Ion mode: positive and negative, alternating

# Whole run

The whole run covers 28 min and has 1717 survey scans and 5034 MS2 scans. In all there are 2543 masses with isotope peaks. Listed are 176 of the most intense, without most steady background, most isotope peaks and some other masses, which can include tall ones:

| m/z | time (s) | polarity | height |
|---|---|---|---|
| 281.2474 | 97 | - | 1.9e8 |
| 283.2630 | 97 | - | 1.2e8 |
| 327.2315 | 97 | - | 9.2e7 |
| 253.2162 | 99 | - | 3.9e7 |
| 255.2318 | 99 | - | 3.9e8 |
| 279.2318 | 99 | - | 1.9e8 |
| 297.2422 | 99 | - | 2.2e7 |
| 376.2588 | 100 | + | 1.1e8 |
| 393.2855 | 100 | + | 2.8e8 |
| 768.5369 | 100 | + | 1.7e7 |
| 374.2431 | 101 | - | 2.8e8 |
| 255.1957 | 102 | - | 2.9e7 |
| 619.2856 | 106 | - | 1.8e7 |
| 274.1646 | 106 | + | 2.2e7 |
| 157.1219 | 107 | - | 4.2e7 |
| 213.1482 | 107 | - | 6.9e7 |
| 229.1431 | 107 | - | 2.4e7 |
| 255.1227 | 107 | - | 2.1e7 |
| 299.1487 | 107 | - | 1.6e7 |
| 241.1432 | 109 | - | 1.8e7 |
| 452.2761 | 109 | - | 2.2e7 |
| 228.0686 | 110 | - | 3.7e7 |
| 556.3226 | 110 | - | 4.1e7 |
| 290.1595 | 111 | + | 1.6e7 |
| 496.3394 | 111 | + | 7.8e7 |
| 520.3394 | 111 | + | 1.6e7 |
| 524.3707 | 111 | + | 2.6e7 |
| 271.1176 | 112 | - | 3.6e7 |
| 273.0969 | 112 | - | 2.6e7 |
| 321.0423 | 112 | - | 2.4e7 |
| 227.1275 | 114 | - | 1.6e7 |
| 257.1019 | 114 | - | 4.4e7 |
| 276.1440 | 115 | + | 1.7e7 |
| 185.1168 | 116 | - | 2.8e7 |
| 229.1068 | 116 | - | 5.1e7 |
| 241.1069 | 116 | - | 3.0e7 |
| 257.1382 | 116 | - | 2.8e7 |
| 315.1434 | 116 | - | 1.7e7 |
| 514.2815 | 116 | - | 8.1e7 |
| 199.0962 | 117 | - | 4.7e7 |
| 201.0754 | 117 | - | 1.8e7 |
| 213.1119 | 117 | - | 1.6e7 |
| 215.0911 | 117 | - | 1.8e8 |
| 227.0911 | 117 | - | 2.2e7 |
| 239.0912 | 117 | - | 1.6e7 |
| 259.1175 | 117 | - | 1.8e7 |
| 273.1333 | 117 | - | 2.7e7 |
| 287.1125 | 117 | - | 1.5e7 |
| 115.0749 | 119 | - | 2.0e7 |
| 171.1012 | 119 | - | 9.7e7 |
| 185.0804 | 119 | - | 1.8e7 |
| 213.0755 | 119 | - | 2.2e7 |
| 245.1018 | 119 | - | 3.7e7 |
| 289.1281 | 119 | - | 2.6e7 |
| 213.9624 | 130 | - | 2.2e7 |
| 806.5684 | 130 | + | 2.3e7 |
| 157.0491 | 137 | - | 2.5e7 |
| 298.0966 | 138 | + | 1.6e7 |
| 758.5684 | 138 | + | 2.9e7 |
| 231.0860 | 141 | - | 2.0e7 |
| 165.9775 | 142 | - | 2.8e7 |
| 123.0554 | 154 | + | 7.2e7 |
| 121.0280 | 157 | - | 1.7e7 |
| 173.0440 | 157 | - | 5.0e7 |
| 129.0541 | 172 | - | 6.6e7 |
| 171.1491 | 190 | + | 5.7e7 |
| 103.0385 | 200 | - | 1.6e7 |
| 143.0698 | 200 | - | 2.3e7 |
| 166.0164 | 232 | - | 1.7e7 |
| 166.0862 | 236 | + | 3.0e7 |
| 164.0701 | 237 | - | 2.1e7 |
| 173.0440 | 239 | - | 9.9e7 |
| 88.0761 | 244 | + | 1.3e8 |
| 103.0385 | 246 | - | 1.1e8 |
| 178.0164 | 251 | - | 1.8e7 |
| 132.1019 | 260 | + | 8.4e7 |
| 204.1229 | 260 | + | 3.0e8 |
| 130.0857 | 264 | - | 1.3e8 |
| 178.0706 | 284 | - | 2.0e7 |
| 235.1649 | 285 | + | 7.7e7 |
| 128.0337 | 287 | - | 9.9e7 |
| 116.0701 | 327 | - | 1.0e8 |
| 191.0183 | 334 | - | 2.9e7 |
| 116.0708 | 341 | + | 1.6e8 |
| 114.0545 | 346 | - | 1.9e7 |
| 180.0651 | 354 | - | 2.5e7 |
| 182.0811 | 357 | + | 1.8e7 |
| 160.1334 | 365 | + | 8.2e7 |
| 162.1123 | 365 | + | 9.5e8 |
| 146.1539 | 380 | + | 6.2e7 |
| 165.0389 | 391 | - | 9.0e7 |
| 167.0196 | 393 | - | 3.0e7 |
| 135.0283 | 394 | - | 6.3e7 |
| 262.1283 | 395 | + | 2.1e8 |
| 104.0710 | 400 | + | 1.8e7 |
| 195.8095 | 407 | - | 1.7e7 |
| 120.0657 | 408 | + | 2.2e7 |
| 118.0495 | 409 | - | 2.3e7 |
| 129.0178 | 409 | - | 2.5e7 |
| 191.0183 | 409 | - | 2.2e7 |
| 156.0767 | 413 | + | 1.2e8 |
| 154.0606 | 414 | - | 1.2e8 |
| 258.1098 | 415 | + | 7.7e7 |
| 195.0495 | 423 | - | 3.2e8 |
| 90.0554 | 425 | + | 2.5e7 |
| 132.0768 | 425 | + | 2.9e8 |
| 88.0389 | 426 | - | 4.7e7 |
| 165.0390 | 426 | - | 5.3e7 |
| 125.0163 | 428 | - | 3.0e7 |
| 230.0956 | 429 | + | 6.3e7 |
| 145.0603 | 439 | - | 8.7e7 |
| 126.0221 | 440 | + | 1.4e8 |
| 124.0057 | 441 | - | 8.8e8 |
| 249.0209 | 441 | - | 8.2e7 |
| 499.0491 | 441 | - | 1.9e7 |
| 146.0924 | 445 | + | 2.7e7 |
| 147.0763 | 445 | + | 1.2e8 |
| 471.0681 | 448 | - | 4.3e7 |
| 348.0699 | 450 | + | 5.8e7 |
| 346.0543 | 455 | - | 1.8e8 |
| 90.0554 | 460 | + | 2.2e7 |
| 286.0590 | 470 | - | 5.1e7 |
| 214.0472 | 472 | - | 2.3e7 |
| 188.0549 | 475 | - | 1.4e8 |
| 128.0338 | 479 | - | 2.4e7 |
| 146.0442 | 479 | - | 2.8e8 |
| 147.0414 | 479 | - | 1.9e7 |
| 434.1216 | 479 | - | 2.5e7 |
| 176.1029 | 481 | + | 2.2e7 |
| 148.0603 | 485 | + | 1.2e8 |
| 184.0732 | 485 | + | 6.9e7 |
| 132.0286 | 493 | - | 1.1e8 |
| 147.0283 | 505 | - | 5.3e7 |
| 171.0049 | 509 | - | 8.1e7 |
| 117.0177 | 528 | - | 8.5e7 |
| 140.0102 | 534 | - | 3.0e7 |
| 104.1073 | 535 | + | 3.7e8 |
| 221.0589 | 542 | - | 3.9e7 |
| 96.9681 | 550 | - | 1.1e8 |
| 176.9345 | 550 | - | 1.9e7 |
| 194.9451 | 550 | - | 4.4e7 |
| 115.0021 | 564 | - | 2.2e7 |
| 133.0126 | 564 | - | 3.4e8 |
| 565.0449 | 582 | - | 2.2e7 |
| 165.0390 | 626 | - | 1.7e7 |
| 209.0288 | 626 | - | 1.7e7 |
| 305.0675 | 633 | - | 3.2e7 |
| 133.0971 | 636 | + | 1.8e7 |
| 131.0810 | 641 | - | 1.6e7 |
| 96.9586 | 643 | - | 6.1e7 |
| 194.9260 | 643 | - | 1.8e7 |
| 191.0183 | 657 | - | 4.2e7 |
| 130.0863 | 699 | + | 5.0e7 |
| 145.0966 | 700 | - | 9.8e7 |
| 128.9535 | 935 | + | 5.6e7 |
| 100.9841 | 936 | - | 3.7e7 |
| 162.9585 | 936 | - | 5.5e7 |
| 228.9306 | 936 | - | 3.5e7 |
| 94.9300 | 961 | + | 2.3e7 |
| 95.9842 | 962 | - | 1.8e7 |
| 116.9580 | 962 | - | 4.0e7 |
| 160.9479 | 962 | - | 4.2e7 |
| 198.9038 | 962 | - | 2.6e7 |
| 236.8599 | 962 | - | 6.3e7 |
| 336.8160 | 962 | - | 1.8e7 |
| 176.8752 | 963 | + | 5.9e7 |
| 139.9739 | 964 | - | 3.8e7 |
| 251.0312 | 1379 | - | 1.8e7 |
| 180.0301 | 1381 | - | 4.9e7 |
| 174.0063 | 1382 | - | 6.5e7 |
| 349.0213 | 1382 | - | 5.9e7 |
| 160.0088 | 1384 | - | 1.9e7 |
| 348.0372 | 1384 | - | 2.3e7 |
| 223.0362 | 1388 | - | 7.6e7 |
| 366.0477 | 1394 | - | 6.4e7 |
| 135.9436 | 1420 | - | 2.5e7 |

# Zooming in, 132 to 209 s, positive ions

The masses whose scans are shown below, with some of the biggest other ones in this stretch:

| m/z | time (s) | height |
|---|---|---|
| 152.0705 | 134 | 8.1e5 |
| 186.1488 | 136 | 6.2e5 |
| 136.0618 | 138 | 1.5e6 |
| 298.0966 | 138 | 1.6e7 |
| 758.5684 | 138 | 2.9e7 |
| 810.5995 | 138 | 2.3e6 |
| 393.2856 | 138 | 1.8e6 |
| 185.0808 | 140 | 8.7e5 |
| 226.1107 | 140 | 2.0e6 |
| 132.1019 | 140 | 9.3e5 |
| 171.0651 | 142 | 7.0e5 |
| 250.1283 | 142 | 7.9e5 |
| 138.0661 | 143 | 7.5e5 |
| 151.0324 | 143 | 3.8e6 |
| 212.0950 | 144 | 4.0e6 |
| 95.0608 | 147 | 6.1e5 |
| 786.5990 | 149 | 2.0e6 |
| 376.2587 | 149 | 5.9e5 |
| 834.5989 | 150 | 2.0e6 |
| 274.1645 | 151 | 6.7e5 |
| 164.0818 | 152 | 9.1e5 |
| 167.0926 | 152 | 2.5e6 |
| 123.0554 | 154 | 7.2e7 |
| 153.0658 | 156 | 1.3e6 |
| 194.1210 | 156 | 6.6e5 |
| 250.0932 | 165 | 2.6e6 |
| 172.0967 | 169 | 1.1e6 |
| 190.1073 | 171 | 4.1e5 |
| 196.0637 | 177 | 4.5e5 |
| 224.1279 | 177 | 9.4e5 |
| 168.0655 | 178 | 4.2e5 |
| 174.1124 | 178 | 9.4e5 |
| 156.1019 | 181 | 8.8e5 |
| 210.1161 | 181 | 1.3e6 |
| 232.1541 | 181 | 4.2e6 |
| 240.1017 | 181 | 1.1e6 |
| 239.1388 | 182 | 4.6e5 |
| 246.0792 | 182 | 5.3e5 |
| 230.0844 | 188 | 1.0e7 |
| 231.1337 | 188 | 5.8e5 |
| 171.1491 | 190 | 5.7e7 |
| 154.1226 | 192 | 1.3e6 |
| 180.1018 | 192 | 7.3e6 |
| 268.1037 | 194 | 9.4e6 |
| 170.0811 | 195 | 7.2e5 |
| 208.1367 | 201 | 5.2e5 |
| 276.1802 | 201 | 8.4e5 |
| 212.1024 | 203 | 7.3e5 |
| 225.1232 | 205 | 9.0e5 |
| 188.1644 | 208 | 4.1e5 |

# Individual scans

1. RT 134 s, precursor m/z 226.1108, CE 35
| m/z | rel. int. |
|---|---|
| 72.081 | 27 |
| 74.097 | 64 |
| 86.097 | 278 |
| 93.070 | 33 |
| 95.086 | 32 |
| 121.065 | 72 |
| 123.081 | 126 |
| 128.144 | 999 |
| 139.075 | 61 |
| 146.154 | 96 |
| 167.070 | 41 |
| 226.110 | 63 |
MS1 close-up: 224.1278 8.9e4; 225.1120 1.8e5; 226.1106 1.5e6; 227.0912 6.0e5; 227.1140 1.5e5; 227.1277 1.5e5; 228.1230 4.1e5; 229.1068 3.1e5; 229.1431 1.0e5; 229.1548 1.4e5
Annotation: C8H20NO4S+; most likely C8H19NO4S as [M+H]+. No structure assigned. Estimated probability 0.85. Class: Organic sulfuric acids and derivatives.
Fragment ions:
74.097 C4H12N+
86.097 C5H12N+
121.065 C8H9O+
123.081 C8H11O+
128.144 C8H18N+ (H2O4S lost)
139.075 C8H11O2+
146.154 C8H20NO+ (SO3 lost)
226.110 C8H20NO4S+ precursor

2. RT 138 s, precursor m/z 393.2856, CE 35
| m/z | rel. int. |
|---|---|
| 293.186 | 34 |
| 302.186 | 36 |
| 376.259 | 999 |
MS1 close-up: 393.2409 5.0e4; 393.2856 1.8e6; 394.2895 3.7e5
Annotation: Tentatively CC(C)(C)C(=O)Nc1cc(NC(=O)C(C)(C)C)cc(NC(=O)C(C)(C)C)c1 (C21H33N3O3, [M+NH4]+). Estimated probability 0.65. Class: Benzene and substituted derivatives.
Chance of each structure for C21H33N3O3 [M+NH4]+:
CC(C)(C)C(=O)Nc1cc(NC(=O)C(C)(C)C)cc(NC(=O)C(C)(C)C)c1 0.65
N-[3,5-bis(2-methylbutanoylamino)phenyl]-2-methylbutanamide, CCC(C)C(=O)Nc1cc(NC(=O)C(C)CC)cc(NC(=O)C(C)CC)c1 0.05
not listed 0.30
Fragment ions:
376.259 C21H34N3O3+ (NH3 lost)

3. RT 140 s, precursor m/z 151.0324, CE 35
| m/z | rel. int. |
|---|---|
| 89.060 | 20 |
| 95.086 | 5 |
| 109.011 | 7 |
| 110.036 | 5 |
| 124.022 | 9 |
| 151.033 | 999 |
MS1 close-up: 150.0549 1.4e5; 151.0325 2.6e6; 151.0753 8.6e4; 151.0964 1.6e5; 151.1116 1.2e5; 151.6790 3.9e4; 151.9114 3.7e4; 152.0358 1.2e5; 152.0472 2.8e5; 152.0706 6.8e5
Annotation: Ion formula probably C7H7N2S+.

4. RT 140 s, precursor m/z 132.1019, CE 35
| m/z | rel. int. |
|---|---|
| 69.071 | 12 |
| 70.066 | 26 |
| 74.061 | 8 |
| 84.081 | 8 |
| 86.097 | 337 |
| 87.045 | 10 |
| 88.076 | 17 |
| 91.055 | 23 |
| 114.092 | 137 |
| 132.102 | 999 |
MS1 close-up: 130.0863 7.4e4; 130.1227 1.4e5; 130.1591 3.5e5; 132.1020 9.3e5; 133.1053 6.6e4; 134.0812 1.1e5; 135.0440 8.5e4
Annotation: Tentatively Leucine, CC(C)CC(N)C(=O)O or a related isomer (C6H13NO2, [M+H]+). Estimated probability 0.55. Class: Carboxylic acids and derivatives.
Fragment ions:
70.066 C4H8N+ (C2H6O2 lost)
86.097 C5H12N+ (CH2O2 lost)
88.076 C4H10NO+ (C2H4O lost)
114.092 C6H12NO+ (H2O lost)
132.102 C6H14NO2+ precursor

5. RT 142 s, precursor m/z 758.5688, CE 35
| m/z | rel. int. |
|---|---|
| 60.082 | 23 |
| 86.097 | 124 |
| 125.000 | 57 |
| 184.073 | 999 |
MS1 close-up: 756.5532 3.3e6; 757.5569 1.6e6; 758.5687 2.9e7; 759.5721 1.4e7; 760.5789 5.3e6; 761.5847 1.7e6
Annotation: Level 3: PC 34:2 | C42H80NO8P | [M+H]+. Only the total of carbons and double bonds is known.
Fragment ions:
86.097 C5H12N+
125.000 C2H6O4P+
184.073 C5H15NO4P+

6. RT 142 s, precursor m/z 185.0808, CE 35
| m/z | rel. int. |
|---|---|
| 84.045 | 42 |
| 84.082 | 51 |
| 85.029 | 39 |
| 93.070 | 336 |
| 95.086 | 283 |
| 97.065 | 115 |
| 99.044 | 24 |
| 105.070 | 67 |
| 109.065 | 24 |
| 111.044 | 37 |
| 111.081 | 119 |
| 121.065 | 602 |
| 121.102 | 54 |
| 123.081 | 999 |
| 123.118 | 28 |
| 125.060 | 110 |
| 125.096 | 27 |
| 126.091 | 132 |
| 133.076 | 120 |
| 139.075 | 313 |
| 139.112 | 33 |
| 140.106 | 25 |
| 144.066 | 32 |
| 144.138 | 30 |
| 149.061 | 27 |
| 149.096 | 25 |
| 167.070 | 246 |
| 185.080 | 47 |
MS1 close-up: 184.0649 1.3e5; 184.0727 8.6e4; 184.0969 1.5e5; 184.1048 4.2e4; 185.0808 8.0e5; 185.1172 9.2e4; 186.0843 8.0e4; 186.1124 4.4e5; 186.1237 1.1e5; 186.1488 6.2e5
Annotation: C9H13O4+; most likely C9H12O4 as [M+H]+. No structure assigned. Estimated probability 0.76.
Fragment ions:
93.070 C7H9+ (C2H4O4 lost)
95.086 C7H11+ (C2H2O4 lost)
97.065 C6H9O+ (C3H4O3 lost)
105.070 C8H9+ (CH4O4 lost)
111.081 C7H11O+ (C2H2O3 lost)
121.065 C8H9O+ (CH2O2 + H2O lost)
123.081 C8H11O+ (CH2O3 lost)
125.060 C7H9O2+ (C2H4O2 lost)
139.075 C8H11O2+ (CH2O2 lost)
167.070 C9H11O3+ (H2O lost)
185.080 C9H13O4+ precursor

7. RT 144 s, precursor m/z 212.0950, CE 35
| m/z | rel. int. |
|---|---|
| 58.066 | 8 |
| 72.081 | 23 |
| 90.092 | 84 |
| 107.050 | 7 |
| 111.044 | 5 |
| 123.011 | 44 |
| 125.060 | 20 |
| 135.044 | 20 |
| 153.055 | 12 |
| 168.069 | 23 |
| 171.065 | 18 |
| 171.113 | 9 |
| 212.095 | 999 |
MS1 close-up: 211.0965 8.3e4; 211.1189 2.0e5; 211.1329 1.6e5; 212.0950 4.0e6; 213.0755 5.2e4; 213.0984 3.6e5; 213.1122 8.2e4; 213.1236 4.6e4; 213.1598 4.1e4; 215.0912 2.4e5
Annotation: Composition C7H18NO4S+; not identified further. Estimated probability 1.00. Class: Organic sulfonic acids and derivatives.
Fragment ions:
58.066 C3H8N+
72.081 C4H10N+
90.092 C4H12NO+
107.050 C7H7O+
111.044 C6H7O2+
123.011 C3H7O3S+ (C4H11NO lost)
125.060 C7H9O2+
168.069 C5H14NO3S+ (C2H4O lost)
212.095 C7H18NO4S+ precursor

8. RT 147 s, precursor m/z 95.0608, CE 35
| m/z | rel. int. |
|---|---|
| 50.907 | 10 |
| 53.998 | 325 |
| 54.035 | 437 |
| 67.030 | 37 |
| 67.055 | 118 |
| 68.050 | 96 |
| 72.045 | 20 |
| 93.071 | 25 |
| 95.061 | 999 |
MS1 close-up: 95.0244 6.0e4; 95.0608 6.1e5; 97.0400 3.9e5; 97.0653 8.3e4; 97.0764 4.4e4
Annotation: Composition C5H7N2+; not identified further. Estimated probability 1.00.
Fragment ions:
54.035 C3H4N+ (C2H3N lost)
67.030 C3H3N2+ (C2H4 lost)
68.050 C4H6N+ (HCN lost)
95.061 C5H7N2+ precursor

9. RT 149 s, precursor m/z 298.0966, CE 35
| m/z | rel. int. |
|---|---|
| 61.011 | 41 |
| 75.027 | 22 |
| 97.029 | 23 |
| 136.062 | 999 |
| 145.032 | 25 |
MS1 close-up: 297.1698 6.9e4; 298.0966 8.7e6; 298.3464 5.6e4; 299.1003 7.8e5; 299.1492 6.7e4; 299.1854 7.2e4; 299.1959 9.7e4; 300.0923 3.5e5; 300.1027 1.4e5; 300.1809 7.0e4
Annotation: Neutral formula C11H15N5O3S ([M+H]+); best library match 5'-methylthioadenosine, SMILES CSCC1OC(n2cnc3c(N)ncnc32)C(O)C1O.
Fragment ions:
61.011 C2H5S+
75.027 C3H7S+
97.029 C5H5O2+
136.062 C5H6N5+ protonated adenine
145.032 C6H9O2S+

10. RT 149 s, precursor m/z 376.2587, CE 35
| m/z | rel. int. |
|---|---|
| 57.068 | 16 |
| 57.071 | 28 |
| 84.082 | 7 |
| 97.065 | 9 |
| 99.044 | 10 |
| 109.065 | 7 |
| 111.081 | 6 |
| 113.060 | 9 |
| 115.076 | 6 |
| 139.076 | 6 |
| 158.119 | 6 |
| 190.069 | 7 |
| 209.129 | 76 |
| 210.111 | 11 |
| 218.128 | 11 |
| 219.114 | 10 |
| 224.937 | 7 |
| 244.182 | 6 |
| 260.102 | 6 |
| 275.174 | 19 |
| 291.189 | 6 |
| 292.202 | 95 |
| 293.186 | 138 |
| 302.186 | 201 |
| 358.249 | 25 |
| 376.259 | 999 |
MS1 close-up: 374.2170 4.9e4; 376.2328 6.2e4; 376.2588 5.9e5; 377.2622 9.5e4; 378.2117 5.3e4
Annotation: Tentatively CC(C)(C)C(=O)Nc1cc(NC(=O)C(C)(C)C)cc(NC(=O)C(C)(C)C)c1 or a related isomer (C21H33N3O3, [M+H]+). Estimated probability 0.52.
Chance of each structure for C21H33N3O3 [M+H]+:
CC(C)(C)C(=O)Nc1cc(NC(=O)C(C)(C)C)cc(NC(=O)C(C)(C)C)c1 0.43
not listed 0.57
Fragment ions:
57.071 C4H9+
97.065 C6H9O+
99.044 C5H7O2+
113.060 C6H9O2+
209.129 C11H17N2O2+
210.111 C11H16NO3+
218.128 C12H16N3O+
219.114 C12H15N2O2+
275.174 C16H23N2O2+
292.202 C16H26N3O2+ (C5H8O lost)
293.186 C16H25N2O3+ (C5H9N lost)
302.186 C17H24N3O2+ (C4H10O lost)
358.249 C21H32N3O2+ (H2O lost)
376.259 C21H34N3O3+ precursor

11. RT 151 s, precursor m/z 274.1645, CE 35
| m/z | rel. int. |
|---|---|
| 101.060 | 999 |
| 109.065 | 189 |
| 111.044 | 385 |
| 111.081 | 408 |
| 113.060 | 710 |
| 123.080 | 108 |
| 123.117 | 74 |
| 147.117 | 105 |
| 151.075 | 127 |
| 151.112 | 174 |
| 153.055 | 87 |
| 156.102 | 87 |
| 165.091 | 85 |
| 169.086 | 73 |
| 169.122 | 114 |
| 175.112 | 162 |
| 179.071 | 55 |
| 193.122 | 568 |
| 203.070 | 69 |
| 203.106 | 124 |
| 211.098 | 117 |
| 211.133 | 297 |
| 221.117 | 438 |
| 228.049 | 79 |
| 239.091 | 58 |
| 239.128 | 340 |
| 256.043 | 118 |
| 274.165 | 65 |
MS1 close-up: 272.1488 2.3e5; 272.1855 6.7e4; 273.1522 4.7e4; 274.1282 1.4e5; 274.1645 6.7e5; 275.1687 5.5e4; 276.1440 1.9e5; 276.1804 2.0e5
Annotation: C13H24NO5+; most likely C13H20O5 as [M+NH4]+. No structure assigned. Estimated probability 0.89.
Fragment ions:
101.060 C5H9O2+
109.065 C7H9O+
111.044 C6H7O2+
111.081 C7H11O+
113.060 C6H9O2+
123.080 C8H11O+
123.117 C9H15+
147.117 C11H15+
151.112 C10H15O+
156.102 C8H14NO2+
165.091 C10H13O2+
169.086 C9H13O3+
169.122 C10H17O2+
175.112 C12H15O+
179.071 C10H11O3+
193.122 C12H17O2+
203.106 C13H15O2+
211.098 C11H15O4+
211.133 C12H19O3+ (CH5NO2 lost)
221.117 C13H17O3+ (2 H2O + NH3 lost)
239.128 C13H19O4+ (H2O + NH3 lost)
274.165 C13H24NO5+ precursor

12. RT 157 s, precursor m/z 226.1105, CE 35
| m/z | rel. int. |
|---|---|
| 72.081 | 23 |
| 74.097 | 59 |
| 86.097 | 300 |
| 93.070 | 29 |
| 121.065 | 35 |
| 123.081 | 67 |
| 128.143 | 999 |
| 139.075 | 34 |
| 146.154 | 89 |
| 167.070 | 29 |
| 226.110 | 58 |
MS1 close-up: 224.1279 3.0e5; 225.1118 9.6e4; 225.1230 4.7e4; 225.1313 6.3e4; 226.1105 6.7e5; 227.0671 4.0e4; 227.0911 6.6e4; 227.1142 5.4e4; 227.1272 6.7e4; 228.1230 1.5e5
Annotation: C8H20NO4S+; most likely C8H19NO4S as [M+H]+. No structure assigned. Estimated probability 0.85. Class: Organic sulfuric acids and derivatives.
Fragment ions:
74.097 C4H12N+
86.097 C5H12N+
123.081 C8H11O+
128.143 C8H18N+ (H2O4S lost)
146.154 C8H20NO+ (SO3 lost)
226.110 C8H20NO4S+ precursor

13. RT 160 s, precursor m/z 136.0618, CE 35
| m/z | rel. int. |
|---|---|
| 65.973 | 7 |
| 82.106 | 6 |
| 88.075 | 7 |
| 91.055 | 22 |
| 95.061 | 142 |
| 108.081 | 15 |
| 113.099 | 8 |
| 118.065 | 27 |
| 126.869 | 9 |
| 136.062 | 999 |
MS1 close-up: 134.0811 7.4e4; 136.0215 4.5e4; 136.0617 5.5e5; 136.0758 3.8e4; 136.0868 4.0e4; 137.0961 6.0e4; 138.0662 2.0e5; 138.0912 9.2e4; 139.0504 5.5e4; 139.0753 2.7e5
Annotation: Appears at about the same time as scan 9, which has this ion among its fragments, so it may be a piece formed before the scan. From this scan alone: Ion formula probably C5H6N5+.

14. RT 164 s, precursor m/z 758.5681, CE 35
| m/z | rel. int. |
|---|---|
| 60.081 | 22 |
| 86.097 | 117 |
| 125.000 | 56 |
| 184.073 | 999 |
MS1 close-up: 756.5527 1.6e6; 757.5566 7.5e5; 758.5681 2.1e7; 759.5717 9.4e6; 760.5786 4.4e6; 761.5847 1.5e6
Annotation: Fragments are those of a phosphatidylcholine. Mass fits PC 34:2, C42H80NO8P, as [M+H]+.
Fragment ions:
86.097 C5H12N+
125.000 C2H6O4P+
184.073 C5H15NO4P+

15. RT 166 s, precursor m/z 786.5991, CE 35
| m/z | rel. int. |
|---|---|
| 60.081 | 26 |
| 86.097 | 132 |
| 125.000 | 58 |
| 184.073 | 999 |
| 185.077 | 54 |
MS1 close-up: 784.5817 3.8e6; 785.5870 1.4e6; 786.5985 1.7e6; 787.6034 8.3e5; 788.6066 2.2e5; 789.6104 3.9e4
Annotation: PC 36:2, C44H84NO8P, [M+H]+; phosphatidylcholine by its class-specific fragments. Only the total of carbons and double bonds is known.
Fragment ions:
86.097 C5H12N+
125.000 C2H6O4P+
184.073 C5H15NO4P+

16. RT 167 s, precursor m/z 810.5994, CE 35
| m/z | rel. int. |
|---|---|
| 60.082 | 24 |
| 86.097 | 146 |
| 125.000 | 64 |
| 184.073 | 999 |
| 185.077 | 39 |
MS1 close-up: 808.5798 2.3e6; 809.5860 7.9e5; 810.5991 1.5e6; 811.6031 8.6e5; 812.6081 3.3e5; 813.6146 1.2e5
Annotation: Fragments are those of a phosphatidylcholine. Mass fits PC 38:4, C46H84NO8P, as [M+H]+.
Fragment ions:
86.097 C5H12N+
125.000 C2H6O4P+
184.073 C5H15NO4P+

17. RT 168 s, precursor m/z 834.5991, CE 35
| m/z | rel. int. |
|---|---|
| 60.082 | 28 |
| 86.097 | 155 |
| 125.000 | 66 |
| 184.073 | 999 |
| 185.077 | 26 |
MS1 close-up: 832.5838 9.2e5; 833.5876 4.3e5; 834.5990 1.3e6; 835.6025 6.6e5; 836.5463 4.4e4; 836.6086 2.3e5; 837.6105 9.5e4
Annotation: [M+H]+ of PC 40:6, C48H84NO8P (rule-based lipid annotation).
Fragment ions:
86.097 C5H12N+
125.000 C2H6O4P+
184.073 C5H15NO4P+

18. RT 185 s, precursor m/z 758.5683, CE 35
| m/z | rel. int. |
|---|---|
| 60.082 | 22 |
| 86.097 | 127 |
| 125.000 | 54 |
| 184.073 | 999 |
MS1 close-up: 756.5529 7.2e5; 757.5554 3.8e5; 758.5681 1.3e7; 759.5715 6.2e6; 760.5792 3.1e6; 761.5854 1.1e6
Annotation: phosphatidylcholine; PC 34:2; C42H80NO8P; [M+H]+.
Fragment ions:
86.097 C5H12N+
125.000 C2H6O4P+
184.073 C5H15NO4P+

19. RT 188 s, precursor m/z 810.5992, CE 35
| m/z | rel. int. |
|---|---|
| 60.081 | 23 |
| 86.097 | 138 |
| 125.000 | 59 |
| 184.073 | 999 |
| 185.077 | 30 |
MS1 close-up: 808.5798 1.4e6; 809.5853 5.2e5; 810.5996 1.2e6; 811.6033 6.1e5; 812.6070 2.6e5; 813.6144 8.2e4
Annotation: Fragments are those of a phosphatidylcholine. Mass fits PC 38:4, C46H84NO8P, as [M+H]+.
Fragment ions:
86.097 C5H12N+
125.000 C2H6O4P+
184.073 C5H15NO4P+

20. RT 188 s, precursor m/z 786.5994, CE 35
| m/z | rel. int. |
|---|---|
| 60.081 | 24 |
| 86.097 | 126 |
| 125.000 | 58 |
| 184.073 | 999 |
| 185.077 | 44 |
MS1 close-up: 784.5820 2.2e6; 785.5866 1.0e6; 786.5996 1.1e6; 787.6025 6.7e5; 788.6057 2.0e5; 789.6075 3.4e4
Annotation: phosphatidylcholine; PC 36:2; C44H84NO8P; [M+H]+.
Fragment ions:
86.097 C5H12N+
125.000 C2H6O4P+
184.073 C5H15NO4P+

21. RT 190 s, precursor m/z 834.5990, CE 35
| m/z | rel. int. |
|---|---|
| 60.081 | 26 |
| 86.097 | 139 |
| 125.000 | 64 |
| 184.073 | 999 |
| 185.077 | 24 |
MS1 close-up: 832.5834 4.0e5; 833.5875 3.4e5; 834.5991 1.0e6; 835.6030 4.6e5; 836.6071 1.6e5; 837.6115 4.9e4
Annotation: [M+H]+ of PC 40:6, C48H84NO8P (rule-based lipid annotation).
Fragment ions:
86.097 C5H12N+
125.000 C2H6O4P+
184.073 C5H15NO4P+

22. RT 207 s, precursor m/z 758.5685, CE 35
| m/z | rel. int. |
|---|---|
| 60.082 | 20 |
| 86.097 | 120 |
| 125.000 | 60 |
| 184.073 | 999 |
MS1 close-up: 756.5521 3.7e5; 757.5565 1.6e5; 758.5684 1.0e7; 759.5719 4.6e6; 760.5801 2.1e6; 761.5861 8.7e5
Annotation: Fragments are those of a phosphatidylcholine. Mass fits PC 34:2, C42H80NO8P, as [M+H]+.
Fragment ions:
86.097 C5H12N+
125.000 C2H6O4P+
184.073 C5H15NO4P+

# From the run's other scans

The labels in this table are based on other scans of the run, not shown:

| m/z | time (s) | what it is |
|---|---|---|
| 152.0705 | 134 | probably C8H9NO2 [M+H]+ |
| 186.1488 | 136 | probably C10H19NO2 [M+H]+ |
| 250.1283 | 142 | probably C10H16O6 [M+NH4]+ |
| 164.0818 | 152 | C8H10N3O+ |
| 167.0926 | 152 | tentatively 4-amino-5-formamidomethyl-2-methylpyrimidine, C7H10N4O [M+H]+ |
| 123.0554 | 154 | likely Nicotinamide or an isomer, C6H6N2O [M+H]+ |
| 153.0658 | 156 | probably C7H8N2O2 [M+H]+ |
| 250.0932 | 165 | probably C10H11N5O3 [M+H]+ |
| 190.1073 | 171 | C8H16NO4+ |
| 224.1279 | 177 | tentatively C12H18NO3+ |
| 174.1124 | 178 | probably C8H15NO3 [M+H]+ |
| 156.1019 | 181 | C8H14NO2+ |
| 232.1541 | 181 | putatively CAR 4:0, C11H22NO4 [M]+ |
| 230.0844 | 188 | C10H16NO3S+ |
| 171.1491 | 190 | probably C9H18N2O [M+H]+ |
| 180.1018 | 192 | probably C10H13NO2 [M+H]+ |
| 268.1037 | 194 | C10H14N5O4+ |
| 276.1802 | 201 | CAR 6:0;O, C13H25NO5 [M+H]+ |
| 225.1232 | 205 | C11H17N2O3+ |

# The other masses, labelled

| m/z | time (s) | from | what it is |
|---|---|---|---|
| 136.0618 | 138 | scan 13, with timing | C5H6N5+, probably an in-source fragment of the molecule that gives 298.0966 (putatively 5'-methylthioadenosine) |
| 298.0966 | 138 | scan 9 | putatively 5'-methylthioadenosine, C11H15N5O3S [M+H]+ |
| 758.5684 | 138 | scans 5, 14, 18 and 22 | PC 34:2, C42H80NO8P [M+H]+ |
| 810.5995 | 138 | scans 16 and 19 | PC 38:4, C46H84NO8P [M+H]+ |
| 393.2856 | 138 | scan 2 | tentatively CC(C)(C)C(=O)Nc1cc(NC(=O)C(C)(C)C)cc(NC(=O)C(C)(C)C)c1, C21H33N3O3 [M+NH4]+, usually a lab contaminant |
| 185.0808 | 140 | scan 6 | probably C9H12O4 [M+H]+ |
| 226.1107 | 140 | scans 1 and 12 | probably C8H19NO4S [M+H]+ |
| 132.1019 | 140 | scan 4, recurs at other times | tentatively Leucine or an isomer, C6H13NO2 [M+H]+ (perhaps background, or a peak's tail) |
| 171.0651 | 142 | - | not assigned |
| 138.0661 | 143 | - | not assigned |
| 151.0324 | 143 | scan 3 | tentatively C7H7N2S+ |
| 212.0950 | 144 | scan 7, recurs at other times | C7H18NO4S+ (perhaps background, or a peak's tail) |
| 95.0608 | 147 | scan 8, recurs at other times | C5H7N2+ (perhaps background, or a peak's tail) |
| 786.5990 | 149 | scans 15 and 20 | PC 36:2, C44H84NO8P [M+H]+ |
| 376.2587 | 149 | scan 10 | tentatively CC(C)(C)C(=O)Nc1cc(NC(=O)C(C)(C)C)cc(NC(=O)C(C)(C)C)c1 or an isomer, C21H33N3O3 [M+H]+, usually a lab contaminant |
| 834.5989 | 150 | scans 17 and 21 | PC 40:6, C48H84NO8P [M+H]+ |
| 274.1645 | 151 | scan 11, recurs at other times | probably C13H20O5 [M+NH4]+ (perhaps background, or a peak's tail) |
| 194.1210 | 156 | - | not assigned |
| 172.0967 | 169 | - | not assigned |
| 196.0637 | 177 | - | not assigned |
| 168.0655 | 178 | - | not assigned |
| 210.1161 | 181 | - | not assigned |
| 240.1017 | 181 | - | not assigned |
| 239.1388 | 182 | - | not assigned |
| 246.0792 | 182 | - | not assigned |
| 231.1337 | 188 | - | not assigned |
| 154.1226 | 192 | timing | probably [M+H-NH3]+ of the molecule that gives 171.1491 (C9H18N2O) |
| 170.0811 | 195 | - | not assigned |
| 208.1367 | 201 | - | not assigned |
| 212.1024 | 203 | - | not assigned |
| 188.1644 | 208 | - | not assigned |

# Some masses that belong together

- At 138 s, 2 masses probably come from one molecule, putatively 5'-methylthioadenosine (C11H15N5O3S): 298.0966 [M+H]+ and 136.0618 fragment.
- At 190 s, 2 masses probably come from one molecule, C9H18N2O: 171.1491 [M+H]+ and 154.1226 [M+H-NH3]+.